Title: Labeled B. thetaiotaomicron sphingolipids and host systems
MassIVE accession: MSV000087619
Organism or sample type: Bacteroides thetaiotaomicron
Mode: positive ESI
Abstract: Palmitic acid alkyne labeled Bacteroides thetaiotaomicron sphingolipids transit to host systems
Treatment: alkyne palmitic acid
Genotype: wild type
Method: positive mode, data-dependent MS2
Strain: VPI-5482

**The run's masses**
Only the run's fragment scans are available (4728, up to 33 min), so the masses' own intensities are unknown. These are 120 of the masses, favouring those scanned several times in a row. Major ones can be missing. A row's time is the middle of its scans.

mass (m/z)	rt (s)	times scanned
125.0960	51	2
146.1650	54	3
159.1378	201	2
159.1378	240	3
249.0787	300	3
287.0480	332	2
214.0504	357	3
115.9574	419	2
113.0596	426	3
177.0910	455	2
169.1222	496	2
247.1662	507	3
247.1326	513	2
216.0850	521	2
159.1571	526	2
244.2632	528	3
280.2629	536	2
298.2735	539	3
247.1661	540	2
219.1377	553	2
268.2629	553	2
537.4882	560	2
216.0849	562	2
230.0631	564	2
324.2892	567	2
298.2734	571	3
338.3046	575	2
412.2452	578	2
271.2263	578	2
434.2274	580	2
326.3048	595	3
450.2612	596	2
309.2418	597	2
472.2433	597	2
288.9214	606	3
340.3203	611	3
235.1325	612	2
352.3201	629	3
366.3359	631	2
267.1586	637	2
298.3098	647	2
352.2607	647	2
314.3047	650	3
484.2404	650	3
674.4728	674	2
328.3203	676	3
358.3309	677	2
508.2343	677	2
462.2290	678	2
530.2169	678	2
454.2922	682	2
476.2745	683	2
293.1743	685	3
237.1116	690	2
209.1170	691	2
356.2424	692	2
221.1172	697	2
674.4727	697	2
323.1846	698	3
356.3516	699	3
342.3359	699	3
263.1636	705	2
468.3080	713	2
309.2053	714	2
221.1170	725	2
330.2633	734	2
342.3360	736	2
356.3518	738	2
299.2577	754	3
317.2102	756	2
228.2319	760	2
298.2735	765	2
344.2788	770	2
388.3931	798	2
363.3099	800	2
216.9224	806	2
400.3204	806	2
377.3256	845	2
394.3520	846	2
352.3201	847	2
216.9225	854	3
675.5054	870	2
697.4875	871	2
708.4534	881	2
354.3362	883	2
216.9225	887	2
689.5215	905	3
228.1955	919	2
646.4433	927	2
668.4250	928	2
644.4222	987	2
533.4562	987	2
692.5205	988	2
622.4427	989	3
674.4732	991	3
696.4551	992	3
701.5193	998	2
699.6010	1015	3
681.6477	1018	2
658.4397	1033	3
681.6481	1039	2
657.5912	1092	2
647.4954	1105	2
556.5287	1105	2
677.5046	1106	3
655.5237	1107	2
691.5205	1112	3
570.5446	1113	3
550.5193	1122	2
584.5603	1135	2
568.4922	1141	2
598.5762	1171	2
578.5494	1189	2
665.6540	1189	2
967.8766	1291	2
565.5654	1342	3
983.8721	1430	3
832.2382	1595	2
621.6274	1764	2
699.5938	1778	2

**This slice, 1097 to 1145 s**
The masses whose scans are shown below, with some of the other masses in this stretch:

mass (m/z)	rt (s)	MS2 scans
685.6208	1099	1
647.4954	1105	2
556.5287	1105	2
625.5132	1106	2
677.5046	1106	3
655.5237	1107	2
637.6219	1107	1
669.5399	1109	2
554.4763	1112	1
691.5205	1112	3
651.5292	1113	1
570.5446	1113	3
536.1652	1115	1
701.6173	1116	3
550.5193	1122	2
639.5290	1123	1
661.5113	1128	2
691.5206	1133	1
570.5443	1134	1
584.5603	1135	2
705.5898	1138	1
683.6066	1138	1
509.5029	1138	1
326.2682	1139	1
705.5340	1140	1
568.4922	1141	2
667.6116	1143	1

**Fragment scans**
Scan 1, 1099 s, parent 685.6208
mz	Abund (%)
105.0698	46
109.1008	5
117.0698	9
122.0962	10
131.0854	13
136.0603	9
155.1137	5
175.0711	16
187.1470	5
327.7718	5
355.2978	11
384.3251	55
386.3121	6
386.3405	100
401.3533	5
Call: Tentative composition C44H81N2O3+. (p = 0.67).
Chance of each structure for C44H80N2O3 [M+H]+:
CCCCCCCCCCCCCCCCCC(=O)NCc1cccc(CNC(=O)CCCCCCCCCCC(O)CCCCCC)c1 (15%)
CCCCCCCCCCCCCCCCCC(=O)NCc1ccc(CNC(=O)CCCCCCCCCCC(O)CCCCCC)cc1 (in silico) (4%)
none of these (81%)
Peak formulas, by exact mass:
m/z 105.0698 C8H9+
m/z 109.1008 C8H13+
m/z 117.0698 C9H9+
m/z 122.0962 C8H12N+
m/z 131.0854 C10H11+
m/z 187.1470 C14H19+
m/z 384.3251 C26H42NO+
m/z 386.3405 C26H44NO+
m/z 401.3533 C26H45N2O+

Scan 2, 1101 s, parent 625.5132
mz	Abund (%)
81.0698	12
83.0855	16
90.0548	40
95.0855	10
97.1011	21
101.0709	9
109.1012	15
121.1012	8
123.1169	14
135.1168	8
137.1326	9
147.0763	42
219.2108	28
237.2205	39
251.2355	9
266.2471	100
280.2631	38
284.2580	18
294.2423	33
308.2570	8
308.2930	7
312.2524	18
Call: Low-mass fragments fit 147.0763 C5H11N2O3+, 137.1326 C10H17+, 135.1168 C10H15+, 123.1169 C9H15+, 121.1012 C9H13+, 109.1012 C8H13+, 101.0709 C4H9N2O+, 97.1011 C7H13+, 95.0855 C7H11+, 90.0548 C3H8NO2+, 83.0855 C6H11+, 81.0698 C6H9+. Tentative formulas, best first: C36H69N2O6+ 0.12. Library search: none.

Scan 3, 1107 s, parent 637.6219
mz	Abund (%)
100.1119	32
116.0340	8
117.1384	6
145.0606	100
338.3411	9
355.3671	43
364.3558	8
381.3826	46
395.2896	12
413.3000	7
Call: Tentative formulas, best first: C40H81N2O3+ 0.80. If right, neutral C40H80N2O3, [M+H]+. If C40H81N2O3+: assigned ions: 381.3826 C24H49N2O+, 355.3671 C22H47N2O+, 338.3411 C22H44NO+, 145.0606 C5H9N2O3+, 117.1384 C6H17N2+, 116.0340 C4H6NO3+, 100.1119 C6H14N+. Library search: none.

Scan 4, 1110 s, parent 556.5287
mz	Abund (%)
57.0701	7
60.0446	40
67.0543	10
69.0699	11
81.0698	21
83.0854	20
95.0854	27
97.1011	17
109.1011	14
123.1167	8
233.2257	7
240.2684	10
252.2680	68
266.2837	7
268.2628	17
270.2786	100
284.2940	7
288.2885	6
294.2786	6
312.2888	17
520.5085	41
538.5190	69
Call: C34H70NO4+; most likely C34H69NO4 as [M+H]+. No structure assigned. (p = 0.98). Likely class: Sphingolipids.
Peak formulas, by exact mass:
m/z 57.0701 C4H9+
m/z 60.0446 C2H6NO+
m/z 67.0543 C5H7+
m/z 69.0699 C5H9+
m/z 81.0698 C6H9+
m/z 83.0854 C6H11+
m/z 95.0854 C7H11+
m/z 97.1011 C7H13+
m/z 109.1011 C8H13+
m/z 123.1167 C9H15+
m/z 233.2257 C17H29+
m/z 240.2684 C16H34N+
m/z 252.2680 C17H34N+
m/z 266.2837 C18H36N+
m/z 268.2628 C17H34NO+
m/z 270.2786 C17H36NO+
m/z 284.2940 C18H38NO+
m/z 288.2885 C17H38NO2+
m/z 294.2786 C19H36NO+
m/z 312.2888 C19H38NO2+
m/z 520.5085 C34H66NO2+ (loss of 2 H2O)
m/z 538.5190 C34H68NO3+ (loss of H2O)

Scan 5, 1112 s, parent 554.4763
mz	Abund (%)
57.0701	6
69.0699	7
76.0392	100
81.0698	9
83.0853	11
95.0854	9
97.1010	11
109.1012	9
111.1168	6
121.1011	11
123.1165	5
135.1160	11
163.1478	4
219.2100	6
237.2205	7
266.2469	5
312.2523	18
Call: C33H64NO5+; most likely C33H63NO5 as [M+H]+. No structure assigned. (p = 0.99). Likely class: Carboxylic acids and derivatives.
Chance of each structure for C33H63NO5 [M+H]+:
Topostin B-553, CCCCCCCCCCCCCC(CC(=O)NCC(=O)O)OC(=O)CCCCCCCCCCCC(C)C (15%)
CC(C)CCCCCCCCCCCC(=O)OC(CCCCCCCCCCC(C)C)CC(=O)NCC(=O)O (12%)
none of these (73%)
Peak formulas, by exact mass:
m/z 57.0701 C4H9+
m/z 69.0699 C5H9+
m/z 76.0392 C2H6NO2+
m/z 81.0698 C6H9+
m/z 83.0853 C6H11+
m/z 95.0854 C7H11+
m/z 97.1010 C7H13+
m/z 109.1012 C8H13+
m/z 111.1168 C8H15+
m/z 121.1011 C9H13+
m/z 123.1165 C9H15+
m/z 135.1160 C10H15+
m/z 163.1478 C12H19+
m/z 219.2100 C16H27+
m/z 237.2205 C16H29O+
m/z 266.2469 C17H32NO+
m/z 312.2523 C18H34NO3+

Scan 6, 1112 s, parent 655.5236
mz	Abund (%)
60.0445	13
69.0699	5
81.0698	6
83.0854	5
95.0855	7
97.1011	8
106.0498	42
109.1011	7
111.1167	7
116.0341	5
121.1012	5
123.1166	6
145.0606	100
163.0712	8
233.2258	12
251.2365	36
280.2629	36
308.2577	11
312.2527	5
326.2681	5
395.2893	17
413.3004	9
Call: C37H71N2O7+; most likely C37H70N2O7 as [M+H]+. No structure assigned. (p = 0.99).
Peak formulas, by exact mass:
m/z 60.0445 C2H6NO+
m/z 69.0699 C5H9+
m/z 81.0698 C6H9+
m/z 83.0854 C6H11+
m/z 95.0855 C7H11+
m/z 97.1011 C7H13+
m/z 106.0498 C3H8NO3+
m/z 109.1011 C8H13+
m/z 111.1167 C8H15+
m/z 116.0341 C4H6NO3+
m/z 121.1012 C9H13+
m/z 123.1166 C9H15+
m/z 145.0606 C5H9N2O3+
m/z 163.0712 C5H11N2O4+
m/z 233.2258 C17H29+
m/z 251.2365 C17H31O+
m/z 280.2629 C18H34NO+
m/z 308.2577 C19H34NO2+
m/z 312.2527 C18H34NO3+
m/z 326.2681 C19H36NO3+
m/z 395.2893 C22H39N2O4+
m/z 413.3004 C22H41N2O5+

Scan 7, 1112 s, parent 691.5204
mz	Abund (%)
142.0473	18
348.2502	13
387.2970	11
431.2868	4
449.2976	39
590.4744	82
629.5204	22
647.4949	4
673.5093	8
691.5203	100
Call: C38H72N2NaO7+; most likely C38H72N2O7 as [M+Na]+. No structure assigned. Another ion of the same compound would help confirm this. (p = 0.83).
Peak formulas, by exact mass:
m/z 142.0473 C4H9NNaO3+
m/z 348.2502 C19H35NNaO3+
m/z 387.2970 C22H40N2NaO2+
m/z 431.2868 C23H40N2NaO4+
m/z 449.2976 C23H42N2NaO5+
m/z 590.4744 C34H65NNaO5+
m/z 629.5204 C37H70N2NaO4+ (loss of CH2O3)
m/z 647.4949 C36H68N2NaO6+ (loss of C2H4O)
m/z 691.5203 C38H72N2NaO7+ precursor

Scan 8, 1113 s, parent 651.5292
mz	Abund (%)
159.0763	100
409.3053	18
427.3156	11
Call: Tentative composition C38H71N2O6+. Another ion of the same compound would help confirm this. (p = 0.68).
Peak formulas, by exact mass:
m/z 159.0763 C6H11N2O3+
m/z 409.3053 C23H41N2O4+
m/z 427.3156 C23H43N2O5+

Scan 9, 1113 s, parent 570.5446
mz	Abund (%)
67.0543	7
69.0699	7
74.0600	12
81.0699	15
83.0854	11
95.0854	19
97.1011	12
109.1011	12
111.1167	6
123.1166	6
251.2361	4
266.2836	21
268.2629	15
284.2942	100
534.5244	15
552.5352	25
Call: C35H72NO4+; most likely C35H71NO4 as [M+H]+. No structure assigned. (p = 0.95). Likely class: Sphingolipids.
Peak formulas, by exact mass:
m/z 67.0543 C5H7+
m/z 69.0699 C5H9+
m/z 74.0600 C3H8NO+
m/z 81.0699 C6H9+
m/z 83.0854 C6H11+
m/z 95.0854 C7H11+
m/z 97.1011 C7H13+
m/z 109.1011 C8H13+
m/z 111.1167 C8H15+
m/z 123.1166 C9H15+
m/z 251.2361 C17H31O+
m/z 266.2836 C18H36N+
m/z 268.2629 C17H34NO+
m/z 284.2942 C18H38NO+
m/z 534.5244 C35H68NO2+ (loss of 2 H2O)
m/z 552.5352 C35H70NO3+ (loss of H2O)

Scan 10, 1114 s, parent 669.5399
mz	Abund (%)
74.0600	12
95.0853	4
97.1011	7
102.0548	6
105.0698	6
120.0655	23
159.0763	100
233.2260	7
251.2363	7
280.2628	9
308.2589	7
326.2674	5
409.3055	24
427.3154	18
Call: Comes out with scan 7, and together they fit one molecule, C38H72N2O7, as [M+Na]+ there and [M+H]+ here. The ion is then C38H73N2O7+.
Peak formulas, by exact mass:
m/z 74.0600 C3H8NO+
m/z 95.0853 C7H11+
m/z 97.1011 C7H13+
m/z 102.0548 C4H8NO2+
m/z 105.0698 C8H9+
m/z 120.0655 C4H10NO3+
m/z 159.0763 C6H11N2O3+
m/z 233.2260 C17H29+
m/z 251.2363 C17H31O+
m/z 280.2628 C18H34NO+
m/z 308.2589 C19H34NO2+
m/z 409.3055 C23H41N2O4+
m/z 427.3154 C23H43N2O5+

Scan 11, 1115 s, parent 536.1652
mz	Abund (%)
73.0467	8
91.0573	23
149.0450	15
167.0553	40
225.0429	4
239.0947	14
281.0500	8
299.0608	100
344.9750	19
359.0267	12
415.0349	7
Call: Reads as siloxane background ion. (p = 0.95)

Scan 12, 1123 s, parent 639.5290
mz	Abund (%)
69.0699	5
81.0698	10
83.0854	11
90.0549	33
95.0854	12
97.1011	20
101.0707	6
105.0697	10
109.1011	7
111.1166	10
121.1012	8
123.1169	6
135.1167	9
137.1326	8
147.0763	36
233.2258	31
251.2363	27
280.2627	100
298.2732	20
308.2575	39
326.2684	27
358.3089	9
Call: Low-mass fragments fit 147.0763 C5H11N2O3+, 137.1326 C10H17+, 135.1167 C10H15+, 123.1169 C9H15+, 121.1012 C9H13+, 111.1166 C8H15+, 109.1011 C8H13+, 105.0697 C8H9+, 101.0707 C4H9N2O+, 97.1011 C7H13+, 95.0854 C7H11+, 90.0549 C3H8NO2+, 83.0854 C6H11+, 81.0698 C6H9+, 69.0699 C5H9+. Tentative formulas, best first: C37H71N2O6+ 0.17. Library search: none.

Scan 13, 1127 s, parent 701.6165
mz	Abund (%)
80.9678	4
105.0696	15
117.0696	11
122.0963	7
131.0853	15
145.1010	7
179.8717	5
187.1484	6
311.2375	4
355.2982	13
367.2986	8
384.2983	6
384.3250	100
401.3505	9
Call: Tentative composition C44H81N2O4+. (p = 0.67).
Chance of each structure for C44H80N2O4 [M+H]+:
CCCCCCC(O)CCCCCCCCCCC(=O)NCc1cccc(CNC(=O)CCCCCCCCCCC(O)CCCCCC)c1 (52%)
none of these (48%)
Peak formulas, by exact mass:
m/z 105.0696 C8H9+
m/z 117.0696 C9H9+
m/z 122.0963 C8H12N+
m/z 131.0853 C10H11+
m/z 145.1010 C11H13+
m/z 187.1484 C14H19+
m/z 311.2375 C22H31O+
m/z 355.2982 C25H39O+
m/z 367.2986 C26H39O+
m/z 384.3250 C26H42NO+

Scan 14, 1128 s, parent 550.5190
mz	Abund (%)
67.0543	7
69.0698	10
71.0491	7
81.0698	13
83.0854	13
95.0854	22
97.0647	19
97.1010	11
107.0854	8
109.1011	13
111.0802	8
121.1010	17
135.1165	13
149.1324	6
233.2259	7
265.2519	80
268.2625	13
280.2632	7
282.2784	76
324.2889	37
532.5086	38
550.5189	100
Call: A weak lead: Cer 35:1;O3, C35H69NO4, [M+H-H2O]+. (p = 0.59).
Peak formulas, by exact mass:
m/z 67.0543 C5H7+
m/z 69.0698 C5H9+
m/z 71.0491 C4H7O+
m/z 81.0698 C6H9+
m/z 83.0854 C6H11+
m/z 95.0854 C7H11+
m/z 97.0647 C6H9O+
m/z 97.1010 C7H13+
m/z 107.0854 C8H11+
m/z 109.1011 C8H13+
m/z 111.0802 C7H11O+
m/z 121.1010 C9H13+
m/z 135.1165 C10H15+
m/z 149.1324 C11H17+
m/z 233.2259 C17H29+
m/z 265.2519 C18H33O+
m/z 268.2625 C17H34NO+
m/z 280.2632 C18H34NO+
m/z 282.2784 C18H36NO+
m/z 324.2889 C20H38NO2+
m/z 532.5086 C35H66NO2+ (loss of H2O)
m/z 550.5189 C35H68NO3+ precursor

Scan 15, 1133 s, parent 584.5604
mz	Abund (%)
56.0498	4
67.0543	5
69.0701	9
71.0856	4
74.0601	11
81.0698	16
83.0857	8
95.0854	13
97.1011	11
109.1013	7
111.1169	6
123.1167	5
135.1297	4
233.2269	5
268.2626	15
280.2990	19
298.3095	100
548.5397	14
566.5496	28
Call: C36H74NO4+; most likely C36H73NO4 as [M+H]+. No structure assigned. (p = 0.95). Likely class: Sphingolipids.
Peak formulas, by exact mass:
m/z 56.0498 C3H6N+
m/z 67.0543 C5H7+
m/z 69.0701 C5H9+
m/z 71.0856 C5H11+
m/z 74.0601 C3H8NO+
m/z 81.0698 C6H9+
m/z 83.0857 C6H11+
m/z 95.0854 C7H11+
m/z 97.1011 C7H13+
m/z 109.1013 C8H13+
m/z 111.1169 C8H15+
m/z 123.1167 C9H15+
m/z 233.2269 C17H29+
m/z 268.2626 C17H34NO+
m/z 280.2990 C19H38N+
m/z 298.3095 C19H40NO+
m/z 548.5397 C36H70NO2+ (loss of 2 H2O)
m/z 566.5496 C36H72NO3+ (loss of H2O)

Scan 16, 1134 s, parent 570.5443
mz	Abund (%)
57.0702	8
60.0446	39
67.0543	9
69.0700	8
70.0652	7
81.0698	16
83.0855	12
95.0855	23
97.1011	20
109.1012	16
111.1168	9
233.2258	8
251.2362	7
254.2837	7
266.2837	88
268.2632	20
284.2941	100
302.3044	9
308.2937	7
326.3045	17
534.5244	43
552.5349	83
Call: C35H72NO4+; most likely C35H71NO4 as [M+H]+. No structure assigned. (p = 0.97).
Peak formulas, by exact mass:
m/z 57.0702 C4H9+
m/z 60.0446 C2H6NO+
m/z 67.0543 C5H7+
m/z 69.0700 C5H9+
m/z 70.0652 C4H8N+
m/z 81.0698 C6H9+
m/z 83.0855 C6H11+
m/z 95.0855 C7H11+
m/z 97.1011 C7H13+
m/z 109.1012 C8H13+
m/z 111.1168 C8H15+
m/z 233.2258 C17H29+
m/z 251.2362 C17H31O+
m/z 254.2837 C17H36N+
m/z 266.2837 C18H36N+
m/z 268.2632 C17H34NO+
m/z 284.2941 C18H38NO+
m/z 302.3044 C18H40NO2+
m/z 308.2937 C20H38NO+
m/z 326.3045 C20H40NO2+
m/z 534.5244 C35H68NO2+ (loss of 2 H2O)
m/z 552.5349 C35H70NO3+ (loss of H2O)

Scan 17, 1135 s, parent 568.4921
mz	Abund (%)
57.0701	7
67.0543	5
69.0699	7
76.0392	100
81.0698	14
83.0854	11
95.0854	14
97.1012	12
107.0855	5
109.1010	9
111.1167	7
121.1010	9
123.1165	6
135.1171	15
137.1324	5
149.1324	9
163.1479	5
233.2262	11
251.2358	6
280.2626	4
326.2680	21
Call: C34H66NO5+; most likely C34H65NO5 as [M+H]+. No structure assigned. (p = 0.98). Likely class: Carboxylic acids and derivatives.
Chance of each structure for C34H65NO5 [M+H]+:
CC(C)CCCCCCCCCCCC(=O)OC(CCCCCCCCCCCC(C)C)CC(=O)NCC(=O)O (48%)
none of these (52%)
Peak formulas, by exact mass:
m/z 57.0701 C4H9+
m/z 67.0543 C5H7+
m/z 69.0699 C5H9+
m/z 76.0392 C2H6NO2+
m/z 81.0698 C6H9+
m/z 83.0854 C6H11+
m/z 95.0854 C7H11+
m/z 97.1012 C7H13+
m/z 107.0855 C8H11+
m/z 109.1010 C8H13+
m/z 111.1167 C8H15+
m/z 121.1010 C9H13+
m/z 123.1165 C9H15+
m/z 135.1171 C10H15+
m/z 137.1324 C10H17+
m/z 149.1324 C11H17+
m/z 163.1479 C12H19+
m/z 233.2262 C17H29+
m/z 251.2358 C17H31O+
m/z 280.2626 C18H34NO+
m/z 326.2680 C19H36NO3+

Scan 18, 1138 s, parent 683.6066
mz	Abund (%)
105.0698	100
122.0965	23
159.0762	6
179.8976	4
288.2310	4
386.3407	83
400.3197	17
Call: Low-mass fragments fit 159.0762 C6H11N2O3+, 122.0965 C8H12N+, 105.0698 C8H9+. Tentative formulas, best first: C44H79N2O3+ 0.25. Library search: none.

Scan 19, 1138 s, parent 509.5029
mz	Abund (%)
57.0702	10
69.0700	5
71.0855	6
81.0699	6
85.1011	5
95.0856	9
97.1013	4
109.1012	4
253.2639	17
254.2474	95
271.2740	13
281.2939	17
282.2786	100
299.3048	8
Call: C32H65N2O2+; most likely C32H64N2O2 as [M+H]+. No structure assigned. (p = 0.90). Likely class: Fatty Acyls.
Chance of each structure for C32H64N2O2 [M+H]+:
N-[2-(tetradecanoylamino)ethyl]hexadecanamide, CCCCCCCCCCCCCCCC(=O)NCCNC(=O)CCCCCCCCCCCCC (50%)
none of these (50%)
Peak formulas, by exact mass:
m/z 57.0702 C4H9+
m/z 69.0700 C5H9+
m/z 71.0855 C5H11+
m/z 81.0699 C6H9+
m/z 85.1011 C6H13+
m/z 95.0856 C7H11+
m/z 97.1013 C7H13+
m/z 109.1012 C8H13+
m/z 253.2639 C16H33N2+
m/z 254.2474 C16H32NO+
m/z 271.2740 C16H35N2O+
m/z 281.2939 C18H37N2+
m/z 282.2786 C18H36NO+
m/z 299.3048 C18H39N2O+

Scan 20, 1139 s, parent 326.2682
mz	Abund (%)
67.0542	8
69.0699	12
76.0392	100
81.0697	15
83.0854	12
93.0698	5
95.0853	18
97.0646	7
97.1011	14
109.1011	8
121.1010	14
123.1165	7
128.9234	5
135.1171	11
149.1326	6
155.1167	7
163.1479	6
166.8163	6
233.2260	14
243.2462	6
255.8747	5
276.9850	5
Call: Ion formula C19H36NO3+; adduct and structure open. (p = 1.00). Likely class: Carboxylic acids and derivatives.
Peak formulas, by exact mass:
m/z 67.0542 C5H7+
m/z 69.0699 C5H9+
m/z 76.0392 C2H6NO2+
m/z 81.0697 C6H9+
m/z 83.0854 C6H11+
m/z 93.0698 C7H9+
m/z 95.0853 C7H11+
m/z 97.0646 C6H9O+
m/z 97.1011 C7H13+
m/z 109.1011 C8H13+
m/z 121.1010 C9H13+
m/z 123.1165 C9H15+
m/z 135.1171 C10H15+
m/z 149.1326 C11H17+
m/z 163.1479 C12H19+
m/z 233.2260 C17H29+ (loss of C2H7NO3)

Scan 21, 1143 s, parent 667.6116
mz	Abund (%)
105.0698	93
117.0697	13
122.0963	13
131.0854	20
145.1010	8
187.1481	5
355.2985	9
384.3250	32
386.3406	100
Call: Low-mass fragments fit 145.1010 C11H13+, 131.0854 C10H11+, 122.0963 C8H12N+, 117.0697 C9H9+, 105.0698 C8H9+. Tentative formulas, best first: C44H79N2O2+ 0.33. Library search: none.

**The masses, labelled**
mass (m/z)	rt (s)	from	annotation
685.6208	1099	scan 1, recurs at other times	tentatively C44H81N2O3+ (perhaps background, or a peak's tail)
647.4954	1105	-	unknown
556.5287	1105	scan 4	probably C34H69NO4 [M+H]+
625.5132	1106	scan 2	unknown
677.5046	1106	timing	probably [M+Na]+ of the molecule that gives 655.5237 (C37H70N2O7)
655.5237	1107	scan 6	probably C37H70N2O7 [M+H]+
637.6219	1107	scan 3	unknown
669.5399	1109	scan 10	probably C38H72N2O7 [M+H]+
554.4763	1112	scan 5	probably C33H63NO5 [M+H]+
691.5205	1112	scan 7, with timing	probably [M+Na]+ of the molecule that gives 669.5399 (C38H72N2O7)
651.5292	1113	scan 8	tentatively C38H71N2O6+
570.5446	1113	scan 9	probably C35H71NO4 [M+H]+
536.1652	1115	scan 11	probably a siloxane background ion
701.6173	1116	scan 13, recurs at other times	tentatively C44H81N2O4+ (perhaps background, or a peak's tail)
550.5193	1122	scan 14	tentatively Cer 35:1;O3, C35H69NO4 [M+H-H2O]+
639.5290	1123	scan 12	unknown
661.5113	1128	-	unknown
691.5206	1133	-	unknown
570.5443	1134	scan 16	probably C35H71NO4 [M+H]+
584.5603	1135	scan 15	probably C36H73NO4 [M+H]+
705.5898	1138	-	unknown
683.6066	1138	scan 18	unknown
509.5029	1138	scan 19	probably C32H64N2O2 [M+H]+
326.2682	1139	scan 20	C19H36NO3+
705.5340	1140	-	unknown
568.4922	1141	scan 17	probably C34H65NO5 [M+H]+
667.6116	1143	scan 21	unknown

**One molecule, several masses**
- At 1107 s, 2 masses probably come from one molecule, C37H70N2O7: 655.5237 [M+H]+ and 677.5046 [M+Na]+.
- At 1109 s, 2 masses probably come from one molecule, C38H72N2O7: 669.5399 [M+H]+ and 691.5205 [M+Na]+.